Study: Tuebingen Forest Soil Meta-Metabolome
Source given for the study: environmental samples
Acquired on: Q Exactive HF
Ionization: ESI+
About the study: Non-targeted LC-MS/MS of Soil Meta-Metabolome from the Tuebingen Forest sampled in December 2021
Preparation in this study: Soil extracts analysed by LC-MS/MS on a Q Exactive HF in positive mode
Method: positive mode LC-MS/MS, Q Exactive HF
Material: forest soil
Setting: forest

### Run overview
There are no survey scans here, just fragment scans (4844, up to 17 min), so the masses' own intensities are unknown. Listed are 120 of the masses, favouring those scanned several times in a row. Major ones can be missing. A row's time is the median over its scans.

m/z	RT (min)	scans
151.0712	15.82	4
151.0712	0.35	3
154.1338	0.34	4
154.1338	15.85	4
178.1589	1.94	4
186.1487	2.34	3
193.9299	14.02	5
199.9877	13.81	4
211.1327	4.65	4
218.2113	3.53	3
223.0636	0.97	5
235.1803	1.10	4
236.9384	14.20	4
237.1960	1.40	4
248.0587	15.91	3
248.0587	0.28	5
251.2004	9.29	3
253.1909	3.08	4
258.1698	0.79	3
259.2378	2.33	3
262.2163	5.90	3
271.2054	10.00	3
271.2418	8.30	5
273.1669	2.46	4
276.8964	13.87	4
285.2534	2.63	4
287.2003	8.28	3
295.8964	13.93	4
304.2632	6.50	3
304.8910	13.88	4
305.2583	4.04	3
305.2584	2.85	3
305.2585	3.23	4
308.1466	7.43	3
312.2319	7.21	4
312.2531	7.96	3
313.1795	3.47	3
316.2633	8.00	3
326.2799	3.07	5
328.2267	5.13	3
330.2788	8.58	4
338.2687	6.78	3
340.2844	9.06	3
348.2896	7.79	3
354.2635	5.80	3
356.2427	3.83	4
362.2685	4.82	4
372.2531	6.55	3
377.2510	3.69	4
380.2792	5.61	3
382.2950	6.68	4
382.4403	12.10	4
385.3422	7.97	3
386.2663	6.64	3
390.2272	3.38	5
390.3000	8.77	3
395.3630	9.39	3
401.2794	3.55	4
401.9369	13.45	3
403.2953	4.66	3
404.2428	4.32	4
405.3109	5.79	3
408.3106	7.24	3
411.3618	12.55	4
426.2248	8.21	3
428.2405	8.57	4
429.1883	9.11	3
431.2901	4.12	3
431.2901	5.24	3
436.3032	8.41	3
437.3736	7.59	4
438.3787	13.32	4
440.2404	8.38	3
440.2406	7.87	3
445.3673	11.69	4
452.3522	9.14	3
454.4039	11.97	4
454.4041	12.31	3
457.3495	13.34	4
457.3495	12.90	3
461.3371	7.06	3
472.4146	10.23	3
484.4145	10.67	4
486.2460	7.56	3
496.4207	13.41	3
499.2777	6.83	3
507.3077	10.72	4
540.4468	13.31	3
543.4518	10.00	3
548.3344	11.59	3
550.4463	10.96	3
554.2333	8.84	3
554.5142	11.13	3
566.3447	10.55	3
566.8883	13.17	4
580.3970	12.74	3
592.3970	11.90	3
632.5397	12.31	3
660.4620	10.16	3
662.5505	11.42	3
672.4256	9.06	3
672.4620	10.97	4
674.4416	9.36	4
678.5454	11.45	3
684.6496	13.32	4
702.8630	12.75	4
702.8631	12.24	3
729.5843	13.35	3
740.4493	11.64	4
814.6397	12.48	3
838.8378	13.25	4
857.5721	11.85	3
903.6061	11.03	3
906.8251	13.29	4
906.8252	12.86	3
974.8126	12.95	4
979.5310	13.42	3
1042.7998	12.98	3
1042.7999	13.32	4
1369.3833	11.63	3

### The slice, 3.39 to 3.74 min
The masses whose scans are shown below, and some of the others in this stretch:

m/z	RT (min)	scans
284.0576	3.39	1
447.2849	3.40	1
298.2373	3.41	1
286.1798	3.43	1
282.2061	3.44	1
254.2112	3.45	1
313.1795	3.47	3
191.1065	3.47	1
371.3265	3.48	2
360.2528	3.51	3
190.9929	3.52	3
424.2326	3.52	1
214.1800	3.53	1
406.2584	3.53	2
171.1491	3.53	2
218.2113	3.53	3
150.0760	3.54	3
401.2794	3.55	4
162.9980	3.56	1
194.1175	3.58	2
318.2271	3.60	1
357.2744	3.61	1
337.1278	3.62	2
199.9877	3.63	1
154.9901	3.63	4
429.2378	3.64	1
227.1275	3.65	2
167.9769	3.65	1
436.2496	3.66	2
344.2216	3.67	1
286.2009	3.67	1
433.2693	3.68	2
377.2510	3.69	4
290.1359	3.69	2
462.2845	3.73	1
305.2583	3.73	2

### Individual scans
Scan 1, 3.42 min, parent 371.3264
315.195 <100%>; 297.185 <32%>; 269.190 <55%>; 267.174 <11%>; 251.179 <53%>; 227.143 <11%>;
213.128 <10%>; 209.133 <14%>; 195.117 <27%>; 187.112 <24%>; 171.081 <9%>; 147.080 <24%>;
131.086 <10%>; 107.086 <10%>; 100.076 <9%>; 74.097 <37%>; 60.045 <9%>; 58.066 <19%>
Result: By mass alone: 107.086 C8H11+, 100.076 C5H10NO+.

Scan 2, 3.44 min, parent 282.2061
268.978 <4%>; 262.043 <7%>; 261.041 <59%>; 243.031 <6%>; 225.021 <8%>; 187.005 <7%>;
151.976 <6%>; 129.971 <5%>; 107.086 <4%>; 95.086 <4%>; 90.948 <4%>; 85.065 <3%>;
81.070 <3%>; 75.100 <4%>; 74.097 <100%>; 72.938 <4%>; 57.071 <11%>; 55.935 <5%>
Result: The ion is C16H28NO3+. (p = 0.99).
Fragment ions: m/z 57.071 C4H9+ | m/z 95.086 C7H11+

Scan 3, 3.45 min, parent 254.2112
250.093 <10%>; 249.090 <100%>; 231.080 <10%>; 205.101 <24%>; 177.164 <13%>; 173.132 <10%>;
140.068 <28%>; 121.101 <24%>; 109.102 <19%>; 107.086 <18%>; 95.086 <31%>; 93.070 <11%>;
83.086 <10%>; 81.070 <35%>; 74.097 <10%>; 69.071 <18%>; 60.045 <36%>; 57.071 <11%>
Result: Best ion formula, uncertain: C15H28NO2+. A better scan would help confirm this. (p = 0.87).
Fragment ions: m/z 57.071 C4H9+ | m/z 69.071 C5H9+ | m/z 81.070 C6H9+ | m/z 83.086 C6H11+ | m/z 93.070 C7H9+ | m/z 95.086 C7H11+ | m/z 107.086 C8H11+ | m/z 109.102 C8H13+ | m/z 177.164 C13H21+ loss of C2H7NO2

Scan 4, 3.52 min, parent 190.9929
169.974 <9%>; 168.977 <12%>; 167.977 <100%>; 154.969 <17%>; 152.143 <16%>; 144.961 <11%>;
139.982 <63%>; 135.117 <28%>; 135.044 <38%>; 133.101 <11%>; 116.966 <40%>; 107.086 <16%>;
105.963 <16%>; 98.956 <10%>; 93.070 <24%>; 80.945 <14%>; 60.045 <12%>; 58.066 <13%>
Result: Reads as inorganic or metal-containing ion. (p = 0.80)

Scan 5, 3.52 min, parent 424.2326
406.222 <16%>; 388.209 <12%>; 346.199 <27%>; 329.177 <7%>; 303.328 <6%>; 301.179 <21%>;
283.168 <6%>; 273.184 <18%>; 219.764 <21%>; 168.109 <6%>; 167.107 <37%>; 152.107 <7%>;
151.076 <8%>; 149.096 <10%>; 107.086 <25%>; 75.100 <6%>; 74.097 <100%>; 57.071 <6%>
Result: The ion is C22H34NO7+. (p = 0.99).
Fragment ions: m/z 57.071 C4H9+ | m/z 74.097 C4H12N+ | m/z 107.086 C8H11+ | m/z 149.096 C10H13O+ | m/z 151.076 C9H11O2+ | m/z 152.107 C9H14NO+ | m/z 167.107 C10H15O2+ | m/z 273.184 C18H25O2+ | m/z 301.179 C19H25O3+ | m/z 406.222 C22H32NO6+ loss of H2O

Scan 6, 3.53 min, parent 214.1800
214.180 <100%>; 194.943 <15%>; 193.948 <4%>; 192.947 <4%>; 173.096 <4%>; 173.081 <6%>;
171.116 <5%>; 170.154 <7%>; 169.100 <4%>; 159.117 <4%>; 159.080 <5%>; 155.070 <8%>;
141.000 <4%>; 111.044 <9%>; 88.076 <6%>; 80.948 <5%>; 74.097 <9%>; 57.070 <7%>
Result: Best ion formula, uncertain: C12H24NO2+.

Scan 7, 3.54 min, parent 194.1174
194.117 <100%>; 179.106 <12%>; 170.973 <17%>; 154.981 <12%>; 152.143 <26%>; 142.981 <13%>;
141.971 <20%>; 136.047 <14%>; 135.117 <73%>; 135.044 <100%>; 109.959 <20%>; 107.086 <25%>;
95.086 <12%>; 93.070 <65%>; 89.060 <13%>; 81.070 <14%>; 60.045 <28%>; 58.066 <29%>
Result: Likely formula C11H15NO2 ([M+H]+, ion C11H16NO2+). (p = 0.77).
Fragment ions: m/z 58.066 C3H8N+ | m/z 60.045 C2H6NO+ | m/z 81.070 C6H9+ | m/z 93.070 C7H9+ | m/z 95.086 C7H11+ loss of C4H5NO2 | m/z 107.086 C8H11+ loss of C3H5NO2 | m/z 135.044 C8H7O2+ loss of C3H9N | m/z 194.117 C11H16NO2+ precursor

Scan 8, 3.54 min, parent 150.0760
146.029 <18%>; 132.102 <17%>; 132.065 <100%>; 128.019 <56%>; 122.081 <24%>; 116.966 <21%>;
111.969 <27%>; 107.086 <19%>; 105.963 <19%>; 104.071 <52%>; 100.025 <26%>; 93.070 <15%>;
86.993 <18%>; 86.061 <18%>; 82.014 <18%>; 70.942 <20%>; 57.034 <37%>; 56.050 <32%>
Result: Likely formula C5H11NO4 ([M+H]+, ion C5H12NO4+). Some main peaks are unassigned, so the spectrum may be mixed.

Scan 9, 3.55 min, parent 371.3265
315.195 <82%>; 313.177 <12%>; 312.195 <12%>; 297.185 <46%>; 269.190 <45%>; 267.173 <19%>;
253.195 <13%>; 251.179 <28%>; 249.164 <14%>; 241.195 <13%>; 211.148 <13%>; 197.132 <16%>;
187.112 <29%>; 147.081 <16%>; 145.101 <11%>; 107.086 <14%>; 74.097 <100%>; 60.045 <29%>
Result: By mass alone: 107.086 C8H11+.

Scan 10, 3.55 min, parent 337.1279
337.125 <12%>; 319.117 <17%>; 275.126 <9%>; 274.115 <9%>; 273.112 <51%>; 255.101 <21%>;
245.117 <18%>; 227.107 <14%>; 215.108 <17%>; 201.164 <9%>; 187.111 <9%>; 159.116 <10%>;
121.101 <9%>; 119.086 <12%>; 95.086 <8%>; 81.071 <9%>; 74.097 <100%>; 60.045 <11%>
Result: Likely formula C17H20O7 ([M+H]+, ion C17H21O7+).

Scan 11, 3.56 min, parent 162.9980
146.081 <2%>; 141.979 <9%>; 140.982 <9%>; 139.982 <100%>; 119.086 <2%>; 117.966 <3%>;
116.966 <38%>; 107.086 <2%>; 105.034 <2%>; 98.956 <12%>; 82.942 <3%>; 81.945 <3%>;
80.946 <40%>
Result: Reads as inorganic or metal-containing ion. (p = 0.80)

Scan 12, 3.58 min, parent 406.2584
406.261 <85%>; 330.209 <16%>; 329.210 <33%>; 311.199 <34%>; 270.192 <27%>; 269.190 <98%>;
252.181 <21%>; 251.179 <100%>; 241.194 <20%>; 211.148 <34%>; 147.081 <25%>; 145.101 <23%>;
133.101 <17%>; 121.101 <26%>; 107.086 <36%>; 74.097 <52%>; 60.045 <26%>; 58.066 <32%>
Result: The ion is C23H36NO5+. (p = 0.99).
Fragment ions: m/z 107.086 C8H11+ | m/z 147.081 C10H11O+ | m/z 211.148 C16H19+ | m/z 269.190 C19H25O+ | m/z 406.261 C23H36NO5+ precursor

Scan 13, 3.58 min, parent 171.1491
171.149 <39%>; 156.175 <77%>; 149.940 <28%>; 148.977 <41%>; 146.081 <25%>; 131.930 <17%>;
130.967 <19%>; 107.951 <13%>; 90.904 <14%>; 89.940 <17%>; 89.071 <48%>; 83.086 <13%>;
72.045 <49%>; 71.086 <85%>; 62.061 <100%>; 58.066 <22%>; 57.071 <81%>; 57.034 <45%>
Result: Likely formula C9H18N2O ([M+H]+, ion C9H19N2O+). (p = 0.79).
Fragment ions: m/z 57.034 C3H5O+ | m/z 57.071 C4H9+ | m/z 58.066 C3H8N+ | m/z 62.061 C2H8NO+ | m/z 71.086 C5H11+ | m/z 72.045 C3H6NO+ loss of C6H13N | m/z 83.086 C6H11+ loss of C3H8N2O | m/z 89.071 C3H9N2O+ loss of C6H10 | m/z 171.149 C9H19N2O+ precursor

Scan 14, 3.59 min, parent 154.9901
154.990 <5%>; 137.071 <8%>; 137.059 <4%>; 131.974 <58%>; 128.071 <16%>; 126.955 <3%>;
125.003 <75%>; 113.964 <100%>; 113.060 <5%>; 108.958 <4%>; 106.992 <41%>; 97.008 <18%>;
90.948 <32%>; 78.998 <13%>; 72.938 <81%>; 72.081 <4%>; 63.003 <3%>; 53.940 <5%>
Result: Probably not a sample metabolite as such: iron adduct ion, FeC4H7N2O+. (p = 0.90)

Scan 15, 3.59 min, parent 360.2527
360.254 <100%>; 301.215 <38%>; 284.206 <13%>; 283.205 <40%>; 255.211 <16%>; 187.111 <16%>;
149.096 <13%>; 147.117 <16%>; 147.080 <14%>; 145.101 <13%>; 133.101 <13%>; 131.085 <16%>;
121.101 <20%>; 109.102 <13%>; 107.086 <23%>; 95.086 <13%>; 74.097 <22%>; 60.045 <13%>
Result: Likely formula C22H33NO3 ([M+H]+, ion C22H34NO3+). (p = 0.85).
Fragment ions: m/z 60.045 C2H6NO+ | m/z 74.097 C4H12N+ | m/z 95.086 C7H11+ | m/z 107.086 C8H11+ | m/z 109.102 C8H13+ | m/z 147.080 C10H11O+ | m/z 149.096 C10H13O+ | m/z 187.111 C13H15O+ | m/z 255.211 C19H27+ | m/z 360.254 C22H34NO3+ precursor

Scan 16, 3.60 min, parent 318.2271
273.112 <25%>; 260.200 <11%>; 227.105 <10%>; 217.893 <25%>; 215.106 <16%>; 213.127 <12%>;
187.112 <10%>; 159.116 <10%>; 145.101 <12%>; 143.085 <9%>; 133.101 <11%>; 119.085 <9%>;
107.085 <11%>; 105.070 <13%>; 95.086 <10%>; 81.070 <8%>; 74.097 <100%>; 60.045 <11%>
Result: The ion is C16H32NO5+. This ion alone may not settle the call. (p = 0.95).
Fragment ions: m/z 60.045 C2H6NO+ | m/z 74.097 C4H12N+ | m/z 81.070 C6H9+ | m/z 95.086 C7H11+ | m/z 105.070 C8H9+ | m/z 107.085 C8H11+ | m/z 119.085 C9H11+ | m/z 143.085 C11H11+ | m/z 187.112 C13H15O+

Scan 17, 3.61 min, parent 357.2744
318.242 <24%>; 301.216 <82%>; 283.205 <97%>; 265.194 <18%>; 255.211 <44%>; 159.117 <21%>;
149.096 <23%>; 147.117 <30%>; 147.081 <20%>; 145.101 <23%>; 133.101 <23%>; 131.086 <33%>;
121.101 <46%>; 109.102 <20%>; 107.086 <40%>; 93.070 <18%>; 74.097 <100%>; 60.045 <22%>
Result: Best ion formula, uncertain: C19H37N2O4+. This ion alone may not settle the call. (p = 0.62).
Fragment ions: m/z 60.045 C2H6NO+ | m/z 74.097 C4H12N+ | m/z 93.070 C7H9+ | m/z 107.086 C8H11+ | m/z 109.102 C8H13+ | m/z 147.081 C10H11O+ | m/z 149.096 C10H13O+

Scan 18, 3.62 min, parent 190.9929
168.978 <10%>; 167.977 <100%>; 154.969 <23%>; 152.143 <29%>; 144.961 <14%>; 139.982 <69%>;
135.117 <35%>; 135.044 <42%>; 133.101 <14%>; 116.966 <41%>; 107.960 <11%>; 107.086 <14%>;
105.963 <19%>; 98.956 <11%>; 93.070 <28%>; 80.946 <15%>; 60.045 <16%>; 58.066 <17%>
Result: Reads as inorganic or metal-containing ion. (p = 0.80)

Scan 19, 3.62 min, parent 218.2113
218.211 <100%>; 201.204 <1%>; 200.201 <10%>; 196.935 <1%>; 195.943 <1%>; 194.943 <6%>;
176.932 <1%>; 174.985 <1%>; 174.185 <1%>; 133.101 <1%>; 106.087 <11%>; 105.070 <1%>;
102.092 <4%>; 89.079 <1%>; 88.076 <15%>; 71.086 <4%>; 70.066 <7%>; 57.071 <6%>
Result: Tentatively 2-[2-hydroxyethyl(octyl)amino]ethanol, CCCCCCCCN(CCO)CCO (C12H27NO2, [M+H]+). (p = 0.56). Likely class: Organonitrogen compounds.
Ranked candidates: 2-[2-hydroxyethyl(octyl)amino]ethanol, CCCCCCCCN(CCO)CCO as [M+H]+ 0.56 | Dodecanoic acid, CCCCCCCCCCCC(=O)O as [M+NH4]+ 0.07 | other 0.37
Fragment ions: m/z 57.071 C4H9+ | m/z 70.066 C4H8N+ | m/z 71.086 C5H11+ | m/z 88.076 C4H10NO+ | m/z 102.092 C5H12NO+ | m/z 106.087 C4H12NO2+ | m/z 174.185 C10H24NO+ loss of C2H4O | m/z 200.201 C12H26NO+ loss of H2O | m/z 218.211 C12H28NO2+ precursor

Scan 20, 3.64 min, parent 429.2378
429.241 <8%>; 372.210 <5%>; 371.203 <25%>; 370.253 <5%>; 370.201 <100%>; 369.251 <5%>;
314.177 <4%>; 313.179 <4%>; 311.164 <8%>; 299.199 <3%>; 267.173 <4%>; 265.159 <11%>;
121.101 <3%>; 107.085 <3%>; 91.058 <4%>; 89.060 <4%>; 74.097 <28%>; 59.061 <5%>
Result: Best ion formula, uncertain: C24H33N2O5+. This ion alone may not settle the call. (p = 0.73).
Fragment ions: m/z 59.061 C2H7N2+ | m/z 74.097 C4H12N+ | m/z 265.159 C19H21O+ | m/z 311.164 C20H23O3+ | m/z 313.179 C20H25O3+ | m/z 370.201 C22H28NO4+ loss of C2H5NO | m/z 429.241 C24H33N2O5+ precursor

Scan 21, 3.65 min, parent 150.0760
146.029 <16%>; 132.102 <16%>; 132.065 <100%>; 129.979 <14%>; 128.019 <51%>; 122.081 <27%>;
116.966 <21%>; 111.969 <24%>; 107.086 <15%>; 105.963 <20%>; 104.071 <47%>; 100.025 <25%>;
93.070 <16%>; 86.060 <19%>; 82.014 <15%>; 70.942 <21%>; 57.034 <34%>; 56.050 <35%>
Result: Likely formula C5H11NO4 ([M+H]+, ion C5H12NO4+). Some main peaks are unassigned, so the spectrum may be mixed.

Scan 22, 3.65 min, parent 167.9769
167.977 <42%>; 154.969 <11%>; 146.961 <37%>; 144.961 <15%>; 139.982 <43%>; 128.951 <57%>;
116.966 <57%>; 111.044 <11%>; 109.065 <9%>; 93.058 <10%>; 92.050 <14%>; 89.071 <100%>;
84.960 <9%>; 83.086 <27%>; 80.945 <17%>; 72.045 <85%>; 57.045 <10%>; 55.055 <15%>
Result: Neutral losses: CO to 139.982.

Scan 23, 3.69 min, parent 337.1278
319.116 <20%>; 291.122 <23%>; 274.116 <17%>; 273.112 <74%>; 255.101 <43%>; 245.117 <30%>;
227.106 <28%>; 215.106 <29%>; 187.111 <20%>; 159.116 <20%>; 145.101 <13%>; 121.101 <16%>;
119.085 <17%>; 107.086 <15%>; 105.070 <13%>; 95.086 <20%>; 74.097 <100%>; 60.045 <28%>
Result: Likely formula C17H20O7 ([M+H]+, ion C17H21O7+). (p = 0.82).
Fragment ions: m/z 95.086 C7H11+ | m/z 105.070 C8H9+ | m/z 107.086 C8H11+ | m/z 119.085 C9H11+ | m/z 187.111 C13H15O+ | m/z 215.106 C14H15O2+ | m/z 227.106 C15H15O2+ | m/z 245.117 C15H17O3+ loss of C2H4O4 | m/z 255.101 C16H15O3+ | m/z 273.112 C16H17O4+ loss of CH2O2 + H2O | m/z 291.122 C16H19O5+ loss of CH2O2

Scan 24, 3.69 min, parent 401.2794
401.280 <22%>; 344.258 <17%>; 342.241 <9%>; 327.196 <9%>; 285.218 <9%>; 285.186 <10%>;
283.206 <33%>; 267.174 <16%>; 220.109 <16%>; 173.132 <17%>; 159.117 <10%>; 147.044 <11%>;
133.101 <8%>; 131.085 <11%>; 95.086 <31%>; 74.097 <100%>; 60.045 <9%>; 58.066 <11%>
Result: Best ion formula, uncertain: C24H37N2O3+. This ion alone may not settle the call. (p = 0.61).
Fragment ions: m/z 58.066 C3H8N+ | m/z 60.045 C2H6NO+ | m/z 74.097 C4H12N+ | m/z 95.086 C7H11+ | m/z 147.044 C9H7O2+ | m/z 220.109 C13H16O3+• | m/z 267.174 C19H23O+ | m/z 283.206 C20H27O+ | m/z 285.186 C19H25O2+ | m/z 285.218 C15H29N2O3+ | m/z 327.196 C21H27O3+ loss of C3H10N2 | m/z 344.258 C22H34NO2+ loss of C2H3NO | m/z 401.280 C24H37N2O3+ precursor

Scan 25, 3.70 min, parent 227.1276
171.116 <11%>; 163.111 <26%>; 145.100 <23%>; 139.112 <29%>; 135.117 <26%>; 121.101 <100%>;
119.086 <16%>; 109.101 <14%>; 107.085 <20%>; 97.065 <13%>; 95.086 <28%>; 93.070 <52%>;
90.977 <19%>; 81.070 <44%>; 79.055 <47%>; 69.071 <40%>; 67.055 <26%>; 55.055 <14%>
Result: Level 3: related to the [M+H]+ ion of Dodecanedioic acid, O=C(O)CCCCCCCCCCC(=O)O, with -H4 (-4.0313 Da). Likely C12H18O4, observed as [M+H]+. Treat the relationship as a lead only.
Fragment ions: m/z 55.055 C4H7+ | m/z 67.055 C5H7+ | m/z 69.071 C5H9+ | m/z 79.055 C6H7+ | m/z 81.070 C6H9+ | m/z 93.070 C7H9+ | m/z 95.086 C7H11+ | m/z 97.065 C6H9O+ | m/z 107.085 C8H11+ | m/z 109.101 C8H13+ | m/z 119.086 C9H11+ | m/z 163.111 C11H15O+ loss of CH2O2 + H2O

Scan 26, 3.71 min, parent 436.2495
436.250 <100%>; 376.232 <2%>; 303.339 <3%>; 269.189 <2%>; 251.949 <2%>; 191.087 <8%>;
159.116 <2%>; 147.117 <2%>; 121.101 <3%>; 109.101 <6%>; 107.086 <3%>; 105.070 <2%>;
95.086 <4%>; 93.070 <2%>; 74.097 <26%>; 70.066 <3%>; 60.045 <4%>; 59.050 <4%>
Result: By mass alone: 109.101 C8H13+, 107.086 C8H11+, 105.070 C8H9+, 95.086 C7H11+, 93.070 C7H9+.

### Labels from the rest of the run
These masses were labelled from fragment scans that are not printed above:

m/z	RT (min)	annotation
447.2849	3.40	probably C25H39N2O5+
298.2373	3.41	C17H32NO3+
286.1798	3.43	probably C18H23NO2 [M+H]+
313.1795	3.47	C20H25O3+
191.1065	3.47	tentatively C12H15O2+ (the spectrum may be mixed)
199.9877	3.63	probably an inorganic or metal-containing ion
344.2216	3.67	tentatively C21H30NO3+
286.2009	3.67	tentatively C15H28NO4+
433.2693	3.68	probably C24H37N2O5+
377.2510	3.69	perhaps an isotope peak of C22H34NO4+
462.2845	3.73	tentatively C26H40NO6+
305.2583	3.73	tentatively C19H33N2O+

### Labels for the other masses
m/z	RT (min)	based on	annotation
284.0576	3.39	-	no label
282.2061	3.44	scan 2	C16H28NO3+
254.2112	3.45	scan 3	tentatively C15H28NO2+
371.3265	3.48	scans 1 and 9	no label
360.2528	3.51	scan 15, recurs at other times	probably C22H33NO3 [M+H]+ (perhaps background, or a peak's tail)
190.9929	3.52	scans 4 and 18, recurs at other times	probably an inorganic or metal-containing ion (perhaps background, or a peak's tail)
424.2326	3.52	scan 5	C22H34NO7+
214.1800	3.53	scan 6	tentatively C12H24NO2+
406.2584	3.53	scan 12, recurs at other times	C23H36NO5+ (perhaps background, or a peak's tail)
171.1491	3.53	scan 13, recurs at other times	probably C9H18N2O [M+H]+ (perhaps background, or a peak's tail)
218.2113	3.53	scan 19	tentatively 2-[2-hydroxyethyl(octyl)amino]ethanol, C12H27NO2 [M+H]+, usually a lab contaminant
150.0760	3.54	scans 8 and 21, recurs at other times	probably C5H11NO4 [M+H]+ (the spectrum may be mixed) (perhaps background, or a peak's tail)
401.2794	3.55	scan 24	tentatively C24H37N2O3+
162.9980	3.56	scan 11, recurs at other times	probably an inorganic or metal-containing ion (perhaps background, or a peak's tail)
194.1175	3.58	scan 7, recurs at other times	probably C11H15NO2 [M+H]+ (perhaps background, or a peak's tail)
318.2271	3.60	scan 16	probably C16H32NO5+
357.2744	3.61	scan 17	tentatively C19H37N2O4+
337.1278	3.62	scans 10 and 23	probably C17H20O7 [M+H]+
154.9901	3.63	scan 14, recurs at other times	probably an iron adduct ion (perhaps background, or a peak's tail)
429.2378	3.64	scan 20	tentatively C24H33N2O5+
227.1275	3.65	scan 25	probably C12H18O4 [M+H]+
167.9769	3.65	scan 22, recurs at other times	no label (perhaps background, or a peak's tail)
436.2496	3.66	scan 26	no label
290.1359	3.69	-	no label